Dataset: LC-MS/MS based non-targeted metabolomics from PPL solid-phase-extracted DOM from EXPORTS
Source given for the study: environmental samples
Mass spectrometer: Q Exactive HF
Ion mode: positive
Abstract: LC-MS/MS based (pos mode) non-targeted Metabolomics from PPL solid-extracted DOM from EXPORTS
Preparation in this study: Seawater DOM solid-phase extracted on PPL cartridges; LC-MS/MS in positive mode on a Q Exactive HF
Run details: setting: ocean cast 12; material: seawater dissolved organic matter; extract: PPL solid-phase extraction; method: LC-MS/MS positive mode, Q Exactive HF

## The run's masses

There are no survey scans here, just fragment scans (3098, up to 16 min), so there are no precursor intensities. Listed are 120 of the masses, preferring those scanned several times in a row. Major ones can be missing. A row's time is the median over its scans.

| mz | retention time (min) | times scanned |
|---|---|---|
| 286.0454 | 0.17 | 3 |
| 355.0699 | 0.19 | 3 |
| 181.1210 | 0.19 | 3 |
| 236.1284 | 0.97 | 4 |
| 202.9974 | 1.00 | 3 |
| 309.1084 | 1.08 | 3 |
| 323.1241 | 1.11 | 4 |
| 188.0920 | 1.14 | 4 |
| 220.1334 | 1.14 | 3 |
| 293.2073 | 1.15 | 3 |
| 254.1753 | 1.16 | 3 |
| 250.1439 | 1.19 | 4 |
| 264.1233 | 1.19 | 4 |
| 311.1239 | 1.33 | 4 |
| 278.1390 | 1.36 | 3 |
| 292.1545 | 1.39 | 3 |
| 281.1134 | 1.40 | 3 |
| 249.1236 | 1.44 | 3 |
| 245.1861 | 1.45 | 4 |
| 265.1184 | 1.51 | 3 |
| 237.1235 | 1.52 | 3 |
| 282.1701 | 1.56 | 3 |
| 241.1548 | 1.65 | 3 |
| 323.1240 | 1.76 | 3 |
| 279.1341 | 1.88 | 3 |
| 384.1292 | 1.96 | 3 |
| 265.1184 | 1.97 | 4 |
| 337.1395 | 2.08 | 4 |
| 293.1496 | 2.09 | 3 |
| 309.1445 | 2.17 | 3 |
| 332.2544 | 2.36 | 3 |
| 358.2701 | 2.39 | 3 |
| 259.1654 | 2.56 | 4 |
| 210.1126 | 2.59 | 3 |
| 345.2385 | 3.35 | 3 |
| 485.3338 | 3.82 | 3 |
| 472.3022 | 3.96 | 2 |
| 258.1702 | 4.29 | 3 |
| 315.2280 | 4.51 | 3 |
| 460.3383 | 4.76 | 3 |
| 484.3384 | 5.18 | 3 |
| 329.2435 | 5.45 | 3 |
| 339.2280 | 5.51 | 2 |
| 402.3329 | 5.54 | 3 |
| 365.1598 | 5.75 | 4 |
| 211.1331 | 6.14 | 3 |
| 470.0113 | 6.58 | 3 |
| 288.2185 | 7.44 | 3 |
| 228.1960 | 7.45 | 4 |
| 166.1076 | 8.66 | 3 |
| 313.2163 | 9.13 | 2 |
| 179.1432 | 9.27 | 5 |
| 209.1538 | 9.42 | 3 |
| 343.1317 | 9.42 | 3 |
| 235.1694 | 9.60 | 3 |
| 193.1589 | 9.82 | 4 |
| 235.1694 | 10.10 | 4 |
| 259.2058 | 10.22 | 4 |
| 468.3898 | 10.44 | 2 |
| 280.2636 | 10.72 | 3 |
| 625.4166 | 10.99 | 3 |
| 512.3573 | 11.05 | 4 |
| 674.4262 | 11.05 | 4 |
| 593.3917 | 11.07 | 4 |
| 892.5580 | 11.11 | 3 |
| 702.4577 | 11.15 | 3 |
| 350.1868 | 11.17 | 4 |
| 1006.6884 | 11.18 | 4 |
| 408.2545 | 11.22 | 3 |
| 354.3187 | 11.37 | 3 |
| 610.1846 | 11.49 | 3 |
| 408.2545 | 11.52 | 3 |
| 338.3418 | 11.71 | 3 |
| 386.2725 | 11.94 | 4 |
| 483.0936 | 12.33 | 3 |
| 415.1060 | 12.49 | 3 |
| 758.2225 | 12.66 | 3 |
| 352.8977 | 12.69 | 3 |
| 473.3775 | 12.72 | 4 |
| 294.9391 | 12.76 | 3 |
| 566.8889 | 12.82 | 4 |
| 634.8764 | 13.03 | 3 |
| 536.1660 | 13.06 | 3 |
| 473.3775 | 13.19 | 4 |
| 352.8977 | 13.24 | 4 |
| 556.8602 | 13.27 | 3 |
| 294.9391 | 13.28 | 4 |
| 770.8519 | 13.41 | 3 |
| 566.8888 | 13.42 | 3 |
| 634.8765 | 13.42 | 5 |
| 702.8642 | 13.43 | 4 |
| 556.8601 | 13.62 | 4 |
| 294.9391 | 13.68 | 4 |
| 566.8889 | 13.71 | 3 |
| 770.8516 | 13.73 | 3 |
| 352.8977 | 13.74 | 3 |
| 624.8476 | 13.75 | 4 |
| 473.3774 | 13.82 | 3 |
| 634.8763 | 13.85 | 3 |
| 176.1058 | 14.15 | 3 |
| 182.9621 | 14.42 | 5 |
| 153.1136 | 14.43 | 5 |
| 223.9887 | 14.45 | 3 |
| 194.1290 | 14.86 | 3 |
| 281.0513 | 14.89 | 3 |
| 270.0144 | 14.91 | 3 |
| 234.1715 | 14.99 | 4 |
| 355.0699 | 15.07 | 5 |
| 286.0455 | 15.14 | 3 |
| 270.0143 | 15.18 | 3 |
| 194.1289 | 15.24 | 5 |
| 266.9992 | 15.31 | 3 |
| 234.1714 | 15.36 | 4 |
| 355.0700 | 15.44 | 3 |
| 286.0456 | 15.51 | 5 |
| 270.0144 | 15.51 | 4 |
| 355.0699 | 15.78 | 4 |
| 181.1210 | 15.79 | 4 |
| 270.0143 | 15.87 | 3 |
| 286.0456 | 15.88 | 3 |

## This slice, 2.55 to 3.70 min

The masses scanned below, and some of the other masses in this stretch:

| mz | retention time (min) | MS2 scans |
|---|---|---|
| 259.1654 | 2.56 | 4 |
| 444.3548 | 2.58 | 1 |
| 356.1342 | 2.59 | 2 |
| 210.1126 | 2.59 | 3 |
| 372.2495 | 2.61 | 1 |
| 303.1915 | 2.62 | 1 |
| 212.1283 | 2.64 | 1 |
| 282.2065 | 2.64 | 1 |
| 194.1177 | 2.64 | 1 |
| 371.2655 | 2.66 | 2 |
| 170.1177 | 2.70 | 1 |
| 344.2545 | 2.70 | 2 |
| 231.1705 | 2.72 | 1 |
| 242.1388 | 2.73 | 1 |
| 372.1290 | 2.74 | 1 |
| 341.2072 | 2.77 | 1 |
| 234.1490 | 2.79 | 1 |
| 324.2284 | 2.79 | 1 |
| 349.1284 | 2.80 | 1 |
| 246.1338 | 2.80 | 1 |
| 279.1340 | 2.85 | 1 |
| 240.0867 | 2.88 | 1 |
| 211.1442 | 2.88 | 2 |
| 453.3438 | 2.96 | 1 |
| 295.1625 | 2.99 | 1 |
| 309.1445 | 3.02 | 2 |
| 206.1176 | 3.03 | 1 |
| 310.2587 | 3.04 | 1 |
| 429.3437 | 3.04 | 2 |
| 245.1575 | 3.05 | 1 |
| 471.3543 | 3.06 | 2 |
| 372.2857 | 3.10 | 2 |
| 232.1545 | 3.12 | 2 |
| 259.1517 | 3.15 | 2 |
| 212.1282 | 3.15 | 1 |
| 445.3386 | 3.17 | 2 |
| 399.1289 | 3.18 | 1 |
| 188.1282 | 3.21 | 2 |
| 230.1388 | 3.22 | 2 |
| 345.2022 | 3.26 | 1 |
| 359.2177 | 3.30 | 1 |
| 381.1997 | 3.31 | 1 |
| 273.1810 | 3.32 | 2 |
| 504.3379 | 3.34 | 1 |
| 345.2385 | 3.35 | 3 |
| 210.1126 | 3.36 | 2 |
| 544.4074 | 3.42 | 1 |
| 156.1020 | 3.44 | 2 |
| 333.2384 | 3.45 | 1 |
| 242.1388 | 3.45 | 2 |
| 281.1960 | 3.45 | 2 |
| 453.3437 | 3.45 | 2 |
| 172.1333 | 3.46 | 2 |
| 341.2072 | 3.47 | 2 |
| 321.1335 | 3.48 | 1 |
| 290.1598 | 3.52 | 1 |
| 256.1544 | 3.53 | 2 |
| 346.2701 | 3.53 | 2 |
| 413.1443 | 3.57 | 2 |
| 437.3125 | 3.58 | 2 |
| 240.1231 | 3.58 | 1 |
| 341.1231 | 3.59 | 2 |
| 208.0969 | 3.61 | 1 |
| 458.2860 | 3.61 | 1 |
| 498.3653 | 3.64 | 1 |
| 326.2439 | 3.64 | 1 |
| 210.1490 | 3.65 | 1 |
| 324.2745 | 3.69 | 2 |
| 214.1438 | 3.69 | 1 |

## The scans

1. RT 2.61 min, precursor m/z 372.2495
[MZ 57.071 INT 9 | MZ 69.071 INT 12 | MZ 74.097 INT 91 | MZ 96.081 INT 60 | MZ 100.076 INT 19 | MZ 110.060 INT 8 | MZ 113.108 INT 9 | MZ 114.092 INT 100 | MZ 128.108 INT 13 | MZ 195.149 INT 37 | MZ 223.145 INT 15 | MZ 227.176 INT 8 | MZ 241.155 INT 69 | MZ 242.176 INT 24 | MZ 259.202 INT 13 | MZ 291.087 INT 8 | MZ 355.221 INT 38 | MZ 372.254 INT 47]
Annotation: C18H34N3O5+; most likely C18H33N3O5 as [M+H]+. No structure assigned.
Fragment ions: 57.071: C4H9+; 69.071: C5H9+; 74.097: C4H12N+; 96.081: C6H10N+; 100.076: C5H10NO+; 110.060: C6H8NO+; 113.108: C6H13N2+; 114.092: C6H12NO+; 128.108: C7H14NO+; 195.149: C11H19N2O+; 223.145: C12H19N2O2+; 227.176: C12H23N2O2+; 241.155: C12H21N2O3+; 242.176: C13H24NO3+; 259.202: C13H27N2O3+; 372.254: precursor

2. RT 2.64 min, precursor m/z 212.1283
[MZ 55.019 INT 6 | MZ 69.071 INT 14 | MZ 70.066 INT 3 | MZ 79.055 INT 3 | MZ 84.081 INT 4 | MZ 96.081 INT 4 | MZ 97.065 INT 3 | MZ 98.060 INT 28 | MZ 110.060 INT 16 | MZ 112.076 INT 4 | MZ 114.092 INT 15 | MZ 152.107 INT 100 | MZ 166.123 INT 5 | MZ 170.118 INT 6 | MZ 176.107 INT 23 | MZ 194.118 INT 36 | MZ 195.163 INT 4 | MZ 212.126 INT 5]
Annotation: C11H18NO3+; most likely C11H17NO3 as [M+H]+. No structure assigned.
Ranked candidates for C11H17NO3 [M+H]+: 6-(pent-4-ynoylamino)hexanoic acid, C#CCCC(=O)NCCCCCC(=O)O, p=18%; other, p=82%
Fragment ions: 55.019: C3H3O+; 69.071: C5H9+; 98.060: C5H8NO+; 110.060: C6H8NO+; 112.076: C6H10NO+; 114.092: C6H12NO+ (loss of C5H6O2); 152.107: C9H14NO+ (loss of C2H4O2); 166.123: C10H16NO+ (loss of CH2O2); 170.118: C9H16NO2+ (loss of C2H2O); 176.107: C11H14NO+ (loss of 2 H2O); 194.118: C11H16NO2+ (loss of H2O)

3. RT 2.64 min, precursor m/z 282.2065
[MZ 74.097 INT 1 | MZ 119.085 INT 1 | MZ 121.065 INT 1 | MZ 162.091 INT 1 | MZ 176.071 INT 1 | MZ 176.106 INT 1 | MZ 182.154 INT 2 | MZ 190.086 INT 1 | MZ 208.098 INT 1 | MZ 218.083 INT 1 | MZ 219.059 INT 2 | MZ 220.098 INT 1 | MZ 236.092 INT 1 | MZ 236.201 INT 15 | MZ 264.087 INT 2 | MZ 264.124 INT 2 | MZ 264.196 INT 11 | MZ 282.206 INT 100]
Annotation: Composition C16H28NO3+; not identified further.
Fragment ions: 74.097: C4H12N+; 119.085: C9H11+; 121.065: C8H9O+; 182.154: C11H20NO+; 236.201: C15H26NO+ (loss of CH2O2); 282.206: precursor

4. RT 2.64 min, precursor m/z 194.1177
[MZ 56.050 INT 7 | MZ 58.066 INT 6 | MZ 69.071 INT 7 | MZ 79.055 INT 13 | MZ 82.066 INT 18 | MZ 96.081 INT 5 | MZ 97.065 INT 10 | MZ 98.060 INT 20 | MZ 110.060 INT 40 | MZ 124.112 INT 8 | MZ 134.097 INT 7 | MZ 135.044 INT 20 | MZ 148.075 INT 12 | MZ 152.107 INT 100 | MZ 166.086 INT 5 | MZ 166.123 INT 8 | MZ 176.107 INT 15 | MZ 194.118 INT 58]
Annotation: Composition C11H16NO2+; not identified further. May be an in-source fragment.
Fragment ions: 56.050: C3H6N+; 58.066: C3H8N+; 69.071: C5H9+; 79.055: C6H7+; 82.066: C5H8N+; 96.081: C6H10N+ (loss of C5H6O2); 97.065: C6H9O+ (loss of C5H7NO); 98.060: C5H8NO+ (loss of C6H8O); 110.060: C6H8NO+ (loss of C5H8O); 124.112: C8H14N+ (loss of C3H2O2); 134.097: C9H12N+ (loss of C2H4O2); 135.044: C8H7O2+ (loss of C3H9N); 148.075: C9H10NO+ (loss of C2H6O); 152.107: C9H14NO+ (loss of C2H2O); 166.086: C9H12NO2+ (loss of C2H4); 166.123: C10H16NO+ (loss of CO); 176.107: C11H14NO+ (loss of H2O); 194.118: precursor

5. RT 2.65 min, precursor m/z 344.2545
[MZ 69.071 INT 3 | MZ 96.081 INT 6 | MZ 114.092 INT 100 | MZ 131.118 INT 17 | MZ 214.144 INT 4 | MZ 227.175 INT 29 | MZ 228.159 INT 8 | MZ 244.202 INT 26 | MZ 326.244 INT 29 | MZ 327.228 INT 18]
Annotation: C17H34N3O4+; most likely C17H33N3O4 as [M+H]+. No structure assigned.
Fragment ions: 96.081: C6H10N+; 114.092: C6H12NO+; 131.118: C6H15N2O+; 227.175: C12H23N2O2+; 228.159: C12H22NO3+; 244.202: C12H26N3O2+

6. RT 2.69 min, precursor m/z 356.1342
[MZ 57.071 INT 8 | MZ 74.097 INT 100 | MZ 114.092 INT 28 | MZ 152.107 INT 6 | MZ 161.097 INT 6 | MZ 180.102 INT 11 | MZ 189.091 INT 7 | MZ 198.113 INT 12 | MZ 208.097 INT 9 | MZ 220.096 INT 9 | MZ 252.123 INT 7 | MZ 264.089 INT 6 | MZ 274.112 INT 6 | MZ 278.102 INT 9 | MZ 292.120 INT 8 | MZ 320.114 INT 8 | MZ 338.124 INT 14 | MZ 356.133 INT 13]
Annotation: Composition C16H22NO8+; not identified further.
Fragment ions: 57.071: C4H9+; 74.097: C4H12N+; 114.092: C6H12NO+; 152.107: C9H14NO+; 161.097: C11H13O+; 180.102: C10H14NO2+; 189.091: C12H13O2+; 198.113: C10H16NO3+; 208.097: C11H14NO3+; 252.123: C13H18NO4+; 292.120: C15H18NO5+ (loss of CH2O2 + H2O); 320.114: C16H18NO6+ (loss of 2 H2O); 338.124: C16H20NO7+ (loss of H2O); 356.133: precursor

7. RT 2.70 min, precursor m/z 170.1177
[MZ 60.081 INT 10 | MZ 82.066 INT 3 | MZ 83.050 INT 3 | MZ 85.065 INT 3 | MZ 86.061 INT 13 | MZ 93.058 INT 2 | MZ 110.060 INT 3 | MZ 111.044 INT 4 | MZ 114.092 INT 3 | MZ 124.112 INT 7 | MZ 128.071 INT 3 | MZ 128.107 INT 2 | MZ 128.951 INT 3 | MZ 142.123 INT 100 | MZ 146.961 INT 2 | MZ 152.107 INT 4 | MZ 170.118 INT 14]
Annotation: Composition C9H16NO2+; not identified further.
Fragment ions: 60.081: C3H10N+; 86.061: C4H8NO+ (loss of C5H8O); 111.044: C6H7O2+ (loss of C3H9N); 124.112: C8H14N+ (loss of CH2O2); 142.123: C8H16NO+ (loss of CO); 152.107: C9H14NO+ (loss of H2O); 170.118: precursor

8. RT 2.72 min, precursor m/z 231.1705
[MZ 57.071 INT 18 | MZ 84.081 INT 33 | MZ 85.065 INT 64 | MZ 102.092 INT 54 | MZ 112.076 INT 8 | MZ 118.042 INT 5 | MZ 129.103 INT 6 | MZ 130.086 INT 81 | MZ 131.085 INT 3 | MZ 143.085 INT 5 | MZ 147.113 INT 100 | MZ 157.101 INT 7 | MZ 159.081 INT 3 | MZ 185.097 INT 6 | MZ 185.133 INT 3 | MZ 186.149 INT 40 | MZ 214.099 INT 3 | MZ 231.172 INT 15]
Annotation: C11H23N2O3+; most likely C11H22N2O3 as [M+H]+. No structure assigned.
Fragment ions: 57.071: C4H9+; 84.081: C5H10N+; 85.065: C5H9O+; 102.092: C5H12NO+; 112.076: C6H10NO+; 129.103: C6H13N2O+; 130.086: C6H12NO2+; 147.113: C6H15N2O2+ (loss of C5H8O); 186.149: C10H20NO2+ (loss of CH3NO); 231.172: precursor

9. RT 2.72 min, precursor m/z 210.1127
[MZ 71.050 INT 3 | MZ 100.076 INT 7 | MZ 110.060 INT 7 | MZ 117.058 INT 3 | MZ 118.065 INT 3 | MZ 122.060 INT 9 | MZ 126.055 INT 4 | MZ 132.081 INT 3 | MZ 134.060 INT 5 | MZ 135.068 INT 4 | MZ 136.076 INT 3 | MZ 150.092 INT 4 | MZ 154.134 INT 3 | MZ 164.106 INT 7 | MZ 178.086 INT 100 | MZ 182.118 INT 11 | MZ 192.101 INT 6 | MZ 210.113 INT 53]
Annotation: C11H16NO3+; most likely C11H15NO3 as [M+H]+. No structure assigned.
Fragment ions: 100.076: C5H10NO+; 110.060: C6H8NO+; 122.060: C7H8NO+ (loss of C4H8O2); 126.055: C6H8NO2+ (loss of C5H8O); 134.060: C8H8NO+ (loss of C3H8O2); 150.092: C9H12NO+ (loss of C2H4O2); 178.086: C10H12NO2+ (loss of CH4O); 182.118: C10H16NO2+ (loss of CO); 210.113: precursor

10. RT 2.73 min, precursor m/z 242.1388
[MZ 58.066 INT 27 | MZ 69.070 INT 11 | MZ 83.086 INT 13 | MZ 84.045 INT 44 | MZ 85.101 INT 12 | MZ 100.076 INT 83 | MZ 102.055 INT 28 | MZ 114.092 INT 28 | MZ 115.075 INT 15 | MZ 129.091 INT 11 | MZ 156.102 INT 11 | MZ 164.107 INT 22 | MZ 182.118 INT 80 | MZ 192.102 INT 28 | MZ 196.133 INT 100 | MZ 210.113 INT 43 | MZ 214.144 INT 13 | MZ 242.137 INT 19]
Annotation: Composition C12H20NO4+; not identified further.
Fragment ions: 58.066: C3H8N+; 69.070: C5H9+; 83.086: C6H11+; 84.045: C4H6NO+; 85.101: C6H13+; 100.076: C5H10NO+; 102.055: C4H8NO2+; 114.092: C6H12NO+; 115.075: C6H11O2+; 129.091: C7H13O2+; 156.102: C8H14NO2+ (loss of C4H6O2); 182.118: C10H16NO2+ (loss of C2H4O2); 192.102: C11H14NO2+; 196.133: C11H18NO2+ (loss of CH2O2); 210.113: C11H16NO3+ (loss of CH4O); 214.144: C11H20NO3+ (loss of CO); 242.137: precursor

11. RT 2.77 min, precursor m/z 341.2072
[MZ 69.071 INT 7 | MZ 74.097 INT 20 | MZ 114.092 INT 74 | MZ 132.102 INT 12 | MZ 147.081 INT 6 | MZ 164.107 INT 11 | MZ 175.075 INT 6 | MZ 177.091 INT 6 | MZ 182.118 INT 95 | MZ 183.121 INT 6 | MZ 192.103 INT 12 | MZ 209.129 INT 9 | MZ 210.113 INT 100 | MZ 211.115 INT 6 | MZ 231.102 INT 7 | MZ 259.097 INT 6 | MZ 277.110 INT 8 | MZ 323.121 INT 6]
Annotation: C17H29N2O5+; most likely C17H28N2O5 as [M+H]+. No structure assigned.
Fragment ions: 69.071: C5H9+; 74.097: C4H12N+; 114.092: C6H12NO+; 132.102: C6H14NO2+; 147.081: C10H11O+; 164.107: C10H14NO+; 175.075: C11H11O2+; 177.091: C11H13O2+; 182.118: C10H16NO2+; 192.103: C11H14NO2+; 209.129: C11H17N2O2+; 210.113: C11H16NO3+; 231.102: C14H15O3+

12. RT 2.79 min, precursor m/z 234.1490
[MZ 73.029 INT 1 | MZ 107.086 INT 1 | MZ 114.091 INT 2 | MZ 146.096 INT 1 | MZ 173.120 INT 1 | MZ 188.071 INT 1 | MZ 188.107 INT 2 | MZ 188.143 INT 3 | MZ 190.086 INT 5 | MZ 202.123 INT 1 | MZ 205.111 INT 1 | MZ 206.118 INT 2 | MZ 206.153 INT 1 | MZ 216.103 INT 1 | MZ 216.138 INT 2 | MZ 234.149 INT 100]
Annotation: Composition C14H20NO2+; not identified further.
Fragment ions: 73.029: C3H5O2+; 107.086: C8H11+; 114.091: C6H12NO+; 173.120: C12H15N+•; 188.107: C12H14NO+ (loss of C2H6O); 188.143: C13H18N+ (loss of CH2O2); 190.086: C11H12NO2+ (loss of C3H8); 202.123: C13H16NO+ (loss of CH4O); 205.111: C12H15NO2+•; 206.118: C12H16NO2+ (loss of C2H4); 234.149: precursor

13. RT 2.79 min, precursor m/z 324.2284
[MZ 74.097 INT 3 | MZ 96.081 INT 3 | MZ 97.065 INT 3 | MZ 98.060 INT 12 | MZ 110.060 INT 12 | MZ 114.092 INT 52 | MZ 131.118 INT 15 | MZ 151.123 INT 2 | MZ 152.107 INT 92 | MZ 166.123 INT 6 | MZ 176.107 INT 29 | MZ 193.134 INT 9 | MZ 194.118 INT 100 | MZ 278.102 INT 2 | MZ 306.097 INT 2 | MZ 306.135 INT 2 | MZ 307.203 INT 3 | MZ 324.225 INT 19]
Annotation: C17H30N3O3+; most likely C17H29N3O3 as [M+H]+. No structure assigned.
Fragment ions: 98.060: C5H8NO+; 110.060: C6H8NO+; 114.092: C6H12NO+; 131.118: C6H15N2O+; 152.107: C9H14NO+; 166.123: C10H16NO+; 176.107: C11H14NO+; 193.134: C11H17N2O+; 194.118: C11H16NO2+

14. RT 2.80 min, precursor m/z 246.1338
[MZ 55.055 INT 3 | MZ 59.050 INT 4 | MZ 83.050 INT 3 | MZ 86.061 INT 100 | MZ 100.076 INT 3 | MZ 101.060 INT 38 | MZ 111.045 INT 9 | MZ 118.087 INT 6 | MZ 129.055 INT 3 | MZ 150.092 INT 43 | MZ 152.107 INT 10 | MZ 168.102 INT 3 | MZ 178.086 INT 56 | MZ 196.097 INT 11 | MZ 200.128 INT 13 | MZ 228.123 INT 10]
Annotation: C11H20NO5+; most likely C11H19NO5 as [M+H]+. No structure assigned.
Ranked candidates for C11H19NO5 [M+H]+: 6-[(4-methoxy-4-oxobutyl)amino]-6-oxohexanoic acid, COC(=O)CCCNC(=O)CCCCC(=O)O, p=17%; other, p=83%
Fragment ions: 86.061: C4H8NO+; 101.060: C5H9O2+; 111.045: C6H7O2+; 118.087: C5H12NO2+; 150.092: C9H12NO+; 152.107: C9H14NO+ (loss of C2H6O4); 178.086: C10H12NO2+; 196.097: C10H14NO3+; 200.128: C10H18NO3+ (loss of CH2O2); 228.123: C11H18NO4+ (loss of H2O)

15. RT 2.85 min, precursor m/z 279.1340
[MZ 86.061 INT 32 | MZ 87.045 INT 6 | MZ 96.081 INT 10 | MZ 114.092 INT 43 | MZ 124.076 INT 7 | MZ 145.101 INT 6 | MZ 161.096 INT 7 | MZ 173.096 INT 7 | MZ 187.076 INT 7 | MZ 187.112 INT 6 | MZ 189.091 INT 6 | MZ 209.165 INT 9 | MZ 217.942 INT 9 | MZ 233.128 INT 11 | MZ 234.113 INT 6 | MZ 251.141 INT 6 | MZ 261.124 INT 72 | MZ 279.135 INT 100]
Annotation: Composition C14H19N2O4+; not identified further.
Fragment ions: 86.061: C4H8NO+; 87.045: C4H7O2+; 96.081: C6H10N+; 114.092: C6H12NO+; 124.076: C7H10NO+; 145.101: C11H13+; 161.096: C11H13O+; 173.096: C12H13O+; 187.076: C12H11O2+ (loss of C2H8N2O2); 187.112: C13H15O+ (loss of CH4N2O3); 189.091: C12H13O2+ (loss of C2H6N2O2); 234.113: C13H16NO3+ (loss of CH3NO); 251.141: C13H19N2O3+ (loss of CO); 261.124: C14H17N2O3+ (loss of H2O); 279.135: precursor

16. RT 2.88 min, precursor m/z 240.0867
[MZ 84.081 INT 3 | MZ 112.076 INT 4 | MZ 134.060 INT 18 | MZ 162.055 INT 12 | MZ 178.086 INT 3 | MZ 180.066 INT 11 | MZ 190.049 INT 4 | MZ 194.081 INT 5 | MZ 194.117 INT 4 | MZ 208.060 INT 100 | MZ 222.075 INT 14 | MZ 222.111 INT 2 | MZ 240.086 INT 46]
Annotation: C11H14NO5+; most likely C11H13NO5 as [M+H]+. No structure assigned.
Fragment ions: 134.060: C8H8NO+; 162.055: C9H8NO2+ (loss of C2H6O3); 180.066: C9H10NO3+ (loss of C2H4O2); 208.060: C10H10NO4+ (loss of CH4O); 240.086: precursor

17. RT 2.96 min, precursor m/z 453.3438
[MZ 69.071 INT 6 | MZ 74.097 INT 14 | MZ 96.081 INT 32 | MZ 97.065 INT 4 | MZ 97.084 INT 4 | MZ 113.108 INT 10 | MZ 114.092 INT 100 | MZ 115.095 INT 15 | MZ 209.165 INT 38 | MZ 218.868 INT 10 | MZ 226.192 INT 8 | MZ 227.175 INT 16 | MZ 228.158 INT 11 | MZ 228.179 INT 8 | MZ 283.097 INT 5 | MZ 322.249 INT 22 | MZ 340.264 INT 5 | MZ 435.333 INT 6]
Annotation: Composition C24H45N4O4+; not identified further. Class: Lactams.
Fragment ions: 69.071: C5H9+; 74.097: C4H12N+; 96.081: C6H10N+; 97.065: C6H9O+; 113.108: C6H13N2+; 114.092: C6H12NO+; 209.165: C12H21N2O+; 226.192: C12H24N3O+; 340.264: C23H34NO+; 435.333: C24H43N4O3+ (loss of H2O)

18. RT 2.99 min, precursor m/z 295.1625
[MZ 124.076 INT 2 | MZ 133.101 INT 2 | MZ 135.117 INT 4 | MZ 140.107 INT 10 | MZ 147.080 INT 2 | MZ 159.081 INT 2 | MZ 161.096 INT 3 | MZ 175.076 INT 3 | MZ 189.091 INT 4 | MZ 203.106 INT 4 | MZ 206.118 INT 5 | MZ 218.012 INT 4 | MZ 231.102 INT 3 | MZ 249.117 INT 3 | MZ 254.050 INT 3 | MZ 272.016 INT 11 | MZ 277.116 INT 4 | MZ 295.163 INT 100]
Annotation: Small ions: 140.107 C8H14NO+, 135.117 C10H15+, 124.076 C7H10NO+.

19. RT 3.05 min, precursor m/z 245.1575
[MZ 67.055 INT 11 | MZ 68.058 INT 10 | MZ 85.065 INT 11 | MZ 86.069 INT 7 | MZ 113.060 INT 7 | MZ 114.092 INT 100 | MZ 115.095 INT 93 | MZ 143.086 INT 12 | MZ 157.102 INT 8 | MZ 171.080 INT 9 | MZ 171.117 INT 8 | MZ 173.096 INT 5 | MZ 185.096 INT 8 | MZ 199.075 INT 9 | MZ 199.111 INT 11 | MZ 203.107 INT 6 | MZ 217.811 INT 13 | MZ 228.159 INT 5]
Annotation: Small ions: 113.060 C6H9O2+, 85.065 C5H9O+, 67.055 C5H7+.

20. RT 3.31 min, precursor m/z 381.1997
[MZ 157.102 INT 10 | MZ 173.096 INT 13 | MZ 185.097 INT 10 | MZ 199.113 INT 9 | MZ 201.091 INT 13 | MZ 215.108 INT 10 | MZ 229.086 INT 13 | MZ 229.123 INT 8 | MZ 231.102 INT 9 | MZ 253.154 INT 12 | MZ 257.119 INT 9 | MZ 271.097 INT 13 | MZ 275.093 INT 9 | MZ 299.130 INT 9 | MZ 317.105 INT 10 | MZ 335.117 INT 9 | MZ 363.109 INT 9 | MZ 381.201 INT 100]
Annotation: Best ion formula, uncertain: C17H30N2NaO6+. This ion alone may not settle the call.
Fragment ions: 157.102: C12H13+; 173.096: C12H13O+; 185.097: C13H13O+; 199.113: C14H15O+; 215.108: C14H15O2+; 229.123: C15H17O2+; 231.102: C14H15O3+; 253.154: C11H22N2NaO3+; 381.201: precursor

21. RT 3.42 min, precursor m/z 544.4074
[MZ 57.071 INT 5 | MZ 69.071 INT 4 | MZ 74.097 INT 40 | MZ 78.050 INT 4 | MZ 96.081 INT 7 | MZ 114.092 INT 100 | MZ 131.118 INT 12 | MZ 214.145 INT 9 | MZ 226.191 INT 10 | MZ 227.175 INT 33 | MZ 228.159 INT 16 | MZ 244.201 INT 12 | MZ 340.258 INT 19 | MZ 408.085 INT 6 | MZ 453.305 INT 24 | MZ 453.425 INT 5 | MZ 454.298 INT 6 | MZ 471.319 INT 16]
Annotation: Small ions: 114.092 C6H12NO+, 96.081 C6H10N+, 74.097 C4H12N+.

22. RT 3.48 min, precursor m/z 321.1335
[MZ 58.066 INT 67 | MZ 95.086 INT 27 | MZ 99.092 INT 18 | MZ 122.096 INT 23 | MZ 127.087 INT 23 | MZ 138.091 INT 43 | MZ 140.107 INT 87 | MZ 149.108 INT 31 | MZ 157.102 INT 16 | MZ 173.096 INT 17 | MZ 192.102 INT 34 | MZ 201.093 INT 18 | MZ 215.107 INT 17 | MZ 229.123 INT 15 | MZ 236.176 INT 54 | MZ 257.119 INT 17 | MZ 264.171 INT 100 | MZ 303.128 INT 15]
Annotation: C17H21O6+; most likely C17H20O6 as [M+H]+. No structure assigned. Some main peaks are unassigned, so the spectrum may be mixed.

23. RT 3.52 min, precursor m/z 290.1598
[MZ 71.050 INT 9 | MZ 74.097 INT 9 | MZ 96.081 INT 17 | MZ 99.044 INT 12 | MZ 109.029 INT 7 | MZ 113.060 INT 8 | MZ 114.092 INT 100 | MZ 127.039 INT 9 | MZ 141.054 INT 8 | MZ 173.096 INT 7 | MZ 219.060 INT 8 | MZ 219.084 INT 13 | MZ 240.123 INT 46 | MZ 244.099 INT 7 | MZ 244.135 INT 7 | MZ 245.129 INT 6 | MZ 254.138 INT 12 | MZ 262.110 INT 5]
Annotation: C13H24NO6+; most likely C13H23NO6 as [M+H]+. No structure assigned.
Fragment ions: 71.050: C4H7O+; 74.097: C4H12N+; 96.081: C6H10N+; 99.044: C5H7O2+; 109.029: C6H5O2+; 113.060: C6H9O2+; 114.092: C6H12NO+; 127.039: C6H7O3+; 240.123: C12H18NO4+

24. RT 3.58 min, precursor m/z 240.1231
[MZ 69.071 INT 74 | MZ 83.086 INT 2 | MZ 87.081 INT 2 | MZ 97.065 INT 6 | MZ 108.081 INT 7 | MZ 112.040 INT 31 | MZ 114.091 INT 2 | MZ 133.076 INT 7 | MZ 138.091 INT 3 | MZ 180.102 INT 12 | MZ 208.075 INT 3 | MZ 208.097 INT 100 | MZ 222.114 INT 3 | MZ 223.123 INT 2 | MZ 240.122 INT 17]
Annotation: C12H18NO4+; most likely C12H17NO4 as [M+H]+. No structure assigned.
Fragment ions: 69.071: C5H9+; 97.065: C6H9O+; 108.081: C7H10N+; 112.040: C5H6NO2+; 180.102: C10H14NO2+ (loss of C2H4O2); 208.097: C11H14NO3+ (loss of CH4O); 240.122: precursor

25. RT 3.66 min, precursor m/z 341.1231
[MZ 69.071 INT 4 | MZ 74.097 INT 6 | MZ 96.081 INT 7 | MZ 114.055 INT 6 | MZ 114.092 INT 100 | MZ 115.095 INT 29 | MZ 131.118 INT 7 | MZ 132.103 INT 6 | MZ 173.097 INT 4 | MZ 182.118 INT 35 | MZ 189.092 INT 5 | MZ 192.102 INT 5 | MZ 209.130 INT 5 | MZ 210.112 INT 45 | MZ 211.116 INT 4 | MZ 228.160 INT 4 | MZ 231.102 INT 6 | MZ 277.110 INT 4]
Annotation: Best ion formula, uncertain: C16H21O8+. This scan alone may not settle the call. Some main peaks are unassigned, so the spectrum may be mixed.

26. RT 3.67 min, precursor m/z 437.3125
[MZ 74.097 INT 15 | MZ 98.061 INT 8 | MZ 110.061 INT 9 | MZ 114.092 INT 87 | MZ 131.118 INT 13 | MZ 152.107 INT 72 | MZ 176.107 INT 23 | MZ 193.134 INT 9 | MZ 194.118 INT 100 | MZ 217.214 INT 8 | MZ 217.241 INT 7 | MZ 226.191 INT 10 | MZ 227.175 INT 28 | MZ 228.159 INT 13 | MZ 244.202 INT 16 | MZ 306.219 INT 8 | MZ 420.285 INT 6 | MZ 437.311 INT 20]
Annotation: C23H41N4O4+; most likely C23H40N4O4 as [M+H]+. No structure assigned.
Fragment ions: 74.097: C4H12N+; 98.061: C5H8NO+; 110.061: C6H8NO+; 114.092: C6H12NO+; 131.118: C6H15N2O+; 152.107: C9H14NO+; 176.107: C11H14NO+; 193.134: C11H17N2O+; 194.118: C11H16NO2+; 226.191: C12H24N3O+; 227.175: C12H23N2O2+; 244.202: C12H26N3O2+; 306.219: C17H28N3O2+; 437.311: precursor

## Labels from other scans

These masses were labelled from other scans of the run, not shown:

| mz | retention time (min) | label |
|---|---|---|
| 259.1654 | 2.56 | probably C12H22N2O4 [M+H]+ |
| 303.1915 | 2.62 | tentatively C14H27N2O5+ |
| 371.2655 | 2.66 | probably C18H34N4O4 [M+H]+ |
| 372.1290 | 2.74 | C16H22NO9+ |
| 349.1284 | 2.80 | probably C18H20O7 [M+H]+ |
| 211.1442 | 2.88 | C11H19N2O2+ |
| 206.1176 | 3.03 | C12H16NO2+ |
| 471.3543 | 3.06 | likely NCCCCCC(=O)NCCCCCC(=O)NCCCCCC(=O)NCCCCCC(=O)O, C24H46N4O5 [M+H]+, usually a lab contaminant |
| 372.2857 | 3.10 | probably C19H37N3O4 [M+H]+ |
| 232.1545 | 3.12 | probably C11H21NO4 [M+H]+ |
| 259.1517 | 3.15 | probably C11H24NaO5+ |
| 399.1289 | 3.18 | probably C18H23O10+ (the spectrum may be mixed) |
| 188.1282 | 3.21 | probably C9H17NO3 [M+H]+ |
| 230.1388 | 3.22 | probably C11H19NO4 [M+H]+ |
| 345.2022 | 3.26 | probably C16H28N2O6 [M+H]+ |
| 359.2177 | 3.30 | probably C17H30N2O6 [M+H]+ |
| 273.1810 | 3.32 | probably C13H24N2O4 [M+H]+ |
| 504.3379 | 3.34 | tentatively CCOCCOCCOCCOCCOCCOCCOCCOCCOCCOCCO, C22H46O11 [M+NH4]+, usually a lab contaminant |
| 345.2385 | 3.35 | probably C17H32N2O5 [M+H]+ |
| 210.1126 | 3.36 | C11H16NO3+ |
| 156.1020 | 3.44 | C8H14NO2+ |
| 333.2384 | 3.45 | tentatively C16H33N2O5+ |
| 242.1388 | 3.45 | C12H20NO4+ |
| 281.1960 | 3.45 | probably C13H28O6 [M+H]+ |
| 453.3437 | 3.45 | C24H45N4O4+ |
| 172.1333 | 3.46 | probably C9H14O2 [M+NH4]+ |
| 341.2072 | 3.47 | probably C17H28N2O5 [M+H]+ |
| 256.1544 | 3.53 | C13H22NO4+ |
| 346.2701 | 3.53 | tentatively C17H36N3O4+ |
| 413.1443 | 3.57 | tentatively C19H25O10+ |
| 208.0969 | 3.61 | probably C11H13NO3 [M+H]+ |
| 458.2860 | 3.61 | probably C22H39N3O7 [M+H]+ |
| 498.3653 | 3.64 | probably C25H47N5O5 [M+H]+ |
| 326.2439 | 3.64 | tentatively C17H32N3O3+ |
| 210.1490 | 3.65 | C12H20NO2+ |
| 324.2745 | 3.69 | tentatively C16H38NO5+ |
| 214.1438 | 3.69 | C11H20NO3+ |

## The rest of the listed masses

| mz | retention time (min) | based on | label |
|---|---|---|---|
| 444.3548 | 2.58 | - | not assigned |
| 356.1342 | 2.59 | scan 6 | C16H22NO8+ |
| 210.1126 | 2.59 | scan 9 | probably C11H15NO3 [M+H]+ |
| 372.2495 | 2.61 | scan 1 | probably C18H33N3O5 [M+H]+ |
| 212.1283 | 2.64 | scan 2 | probably C11H17NO3 [M+H]+ |
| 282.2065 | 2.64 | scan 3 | C16H28NO3+ |
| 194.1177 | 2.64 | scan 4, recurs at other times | C11H16NO2+ (perhaps background, or a peak's tail) |
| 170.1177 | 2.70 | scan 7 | C9H16NO2+ |
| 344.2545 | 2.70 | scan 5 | probably C17H33N3O4 [M+H]+ |
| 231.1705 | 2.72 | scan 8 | probably C11H22N2O3 [M+H]+ |
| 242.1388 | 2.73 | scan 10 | C12H20NO4+ |
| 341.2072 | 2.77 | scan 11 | probably C17H28N2O5 [M+H]+ |
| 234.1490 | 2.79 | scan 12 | C14H20NO2+ |
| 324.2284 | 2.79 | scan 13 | probably C17H29N3O3 [M+H]+ |
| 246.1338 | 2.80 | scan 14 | probably C11H19NO5 [M+H]+ |
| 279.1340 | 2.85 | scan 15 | C14H19N2O4+ |
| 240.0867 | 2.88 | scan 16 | probably C11H13NO5 [M+H]+ |
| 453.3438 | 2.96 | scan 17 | C24H45N4O4+ |
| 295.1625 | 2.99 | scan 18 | not assigned |
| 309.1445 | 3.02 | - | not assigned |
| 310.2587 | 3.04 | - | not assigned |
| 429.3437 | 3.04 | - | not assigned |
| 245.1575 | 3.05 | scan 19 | not assigned |
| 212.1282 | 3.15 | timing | probably [M+H-H2O]+ of the molecule that gives 230.1388 (C11H19NO4) |
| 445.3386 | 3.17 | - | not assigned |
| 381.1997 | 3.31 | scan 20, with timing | probably [M+Na]+ of the molecule that gives 359.2177 (C17H30N2O6) |
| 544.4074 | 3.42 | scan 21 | not assigned |
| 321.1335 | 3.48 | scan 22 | probably C17H20O6 [M+H]+ (the spectrum may be mixed) |
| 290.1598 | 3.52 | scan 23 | probably C13H23NO6 [M+H]+ |
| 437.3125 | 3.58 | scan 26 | probably C23H40N4O4 [M+H]+ |
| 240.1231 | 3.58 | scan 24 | probably C12H17NO4 [M+H]+ |
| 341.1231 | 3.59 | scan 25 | tentatively C16H21O8+ (the spectrum may be mixed) |

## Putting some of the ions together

- At 3.22 min, 2 masses probably come from one molecule, C11H19NO4: 230.1388 [M+H]+ and 212.1282 [M+H-H2O]+.
- At 3.30 min, 2 masses probably come from one molecule, C17H30N2O6: 359.2177 [M+H]+ and 381.1997 [M+Na]+.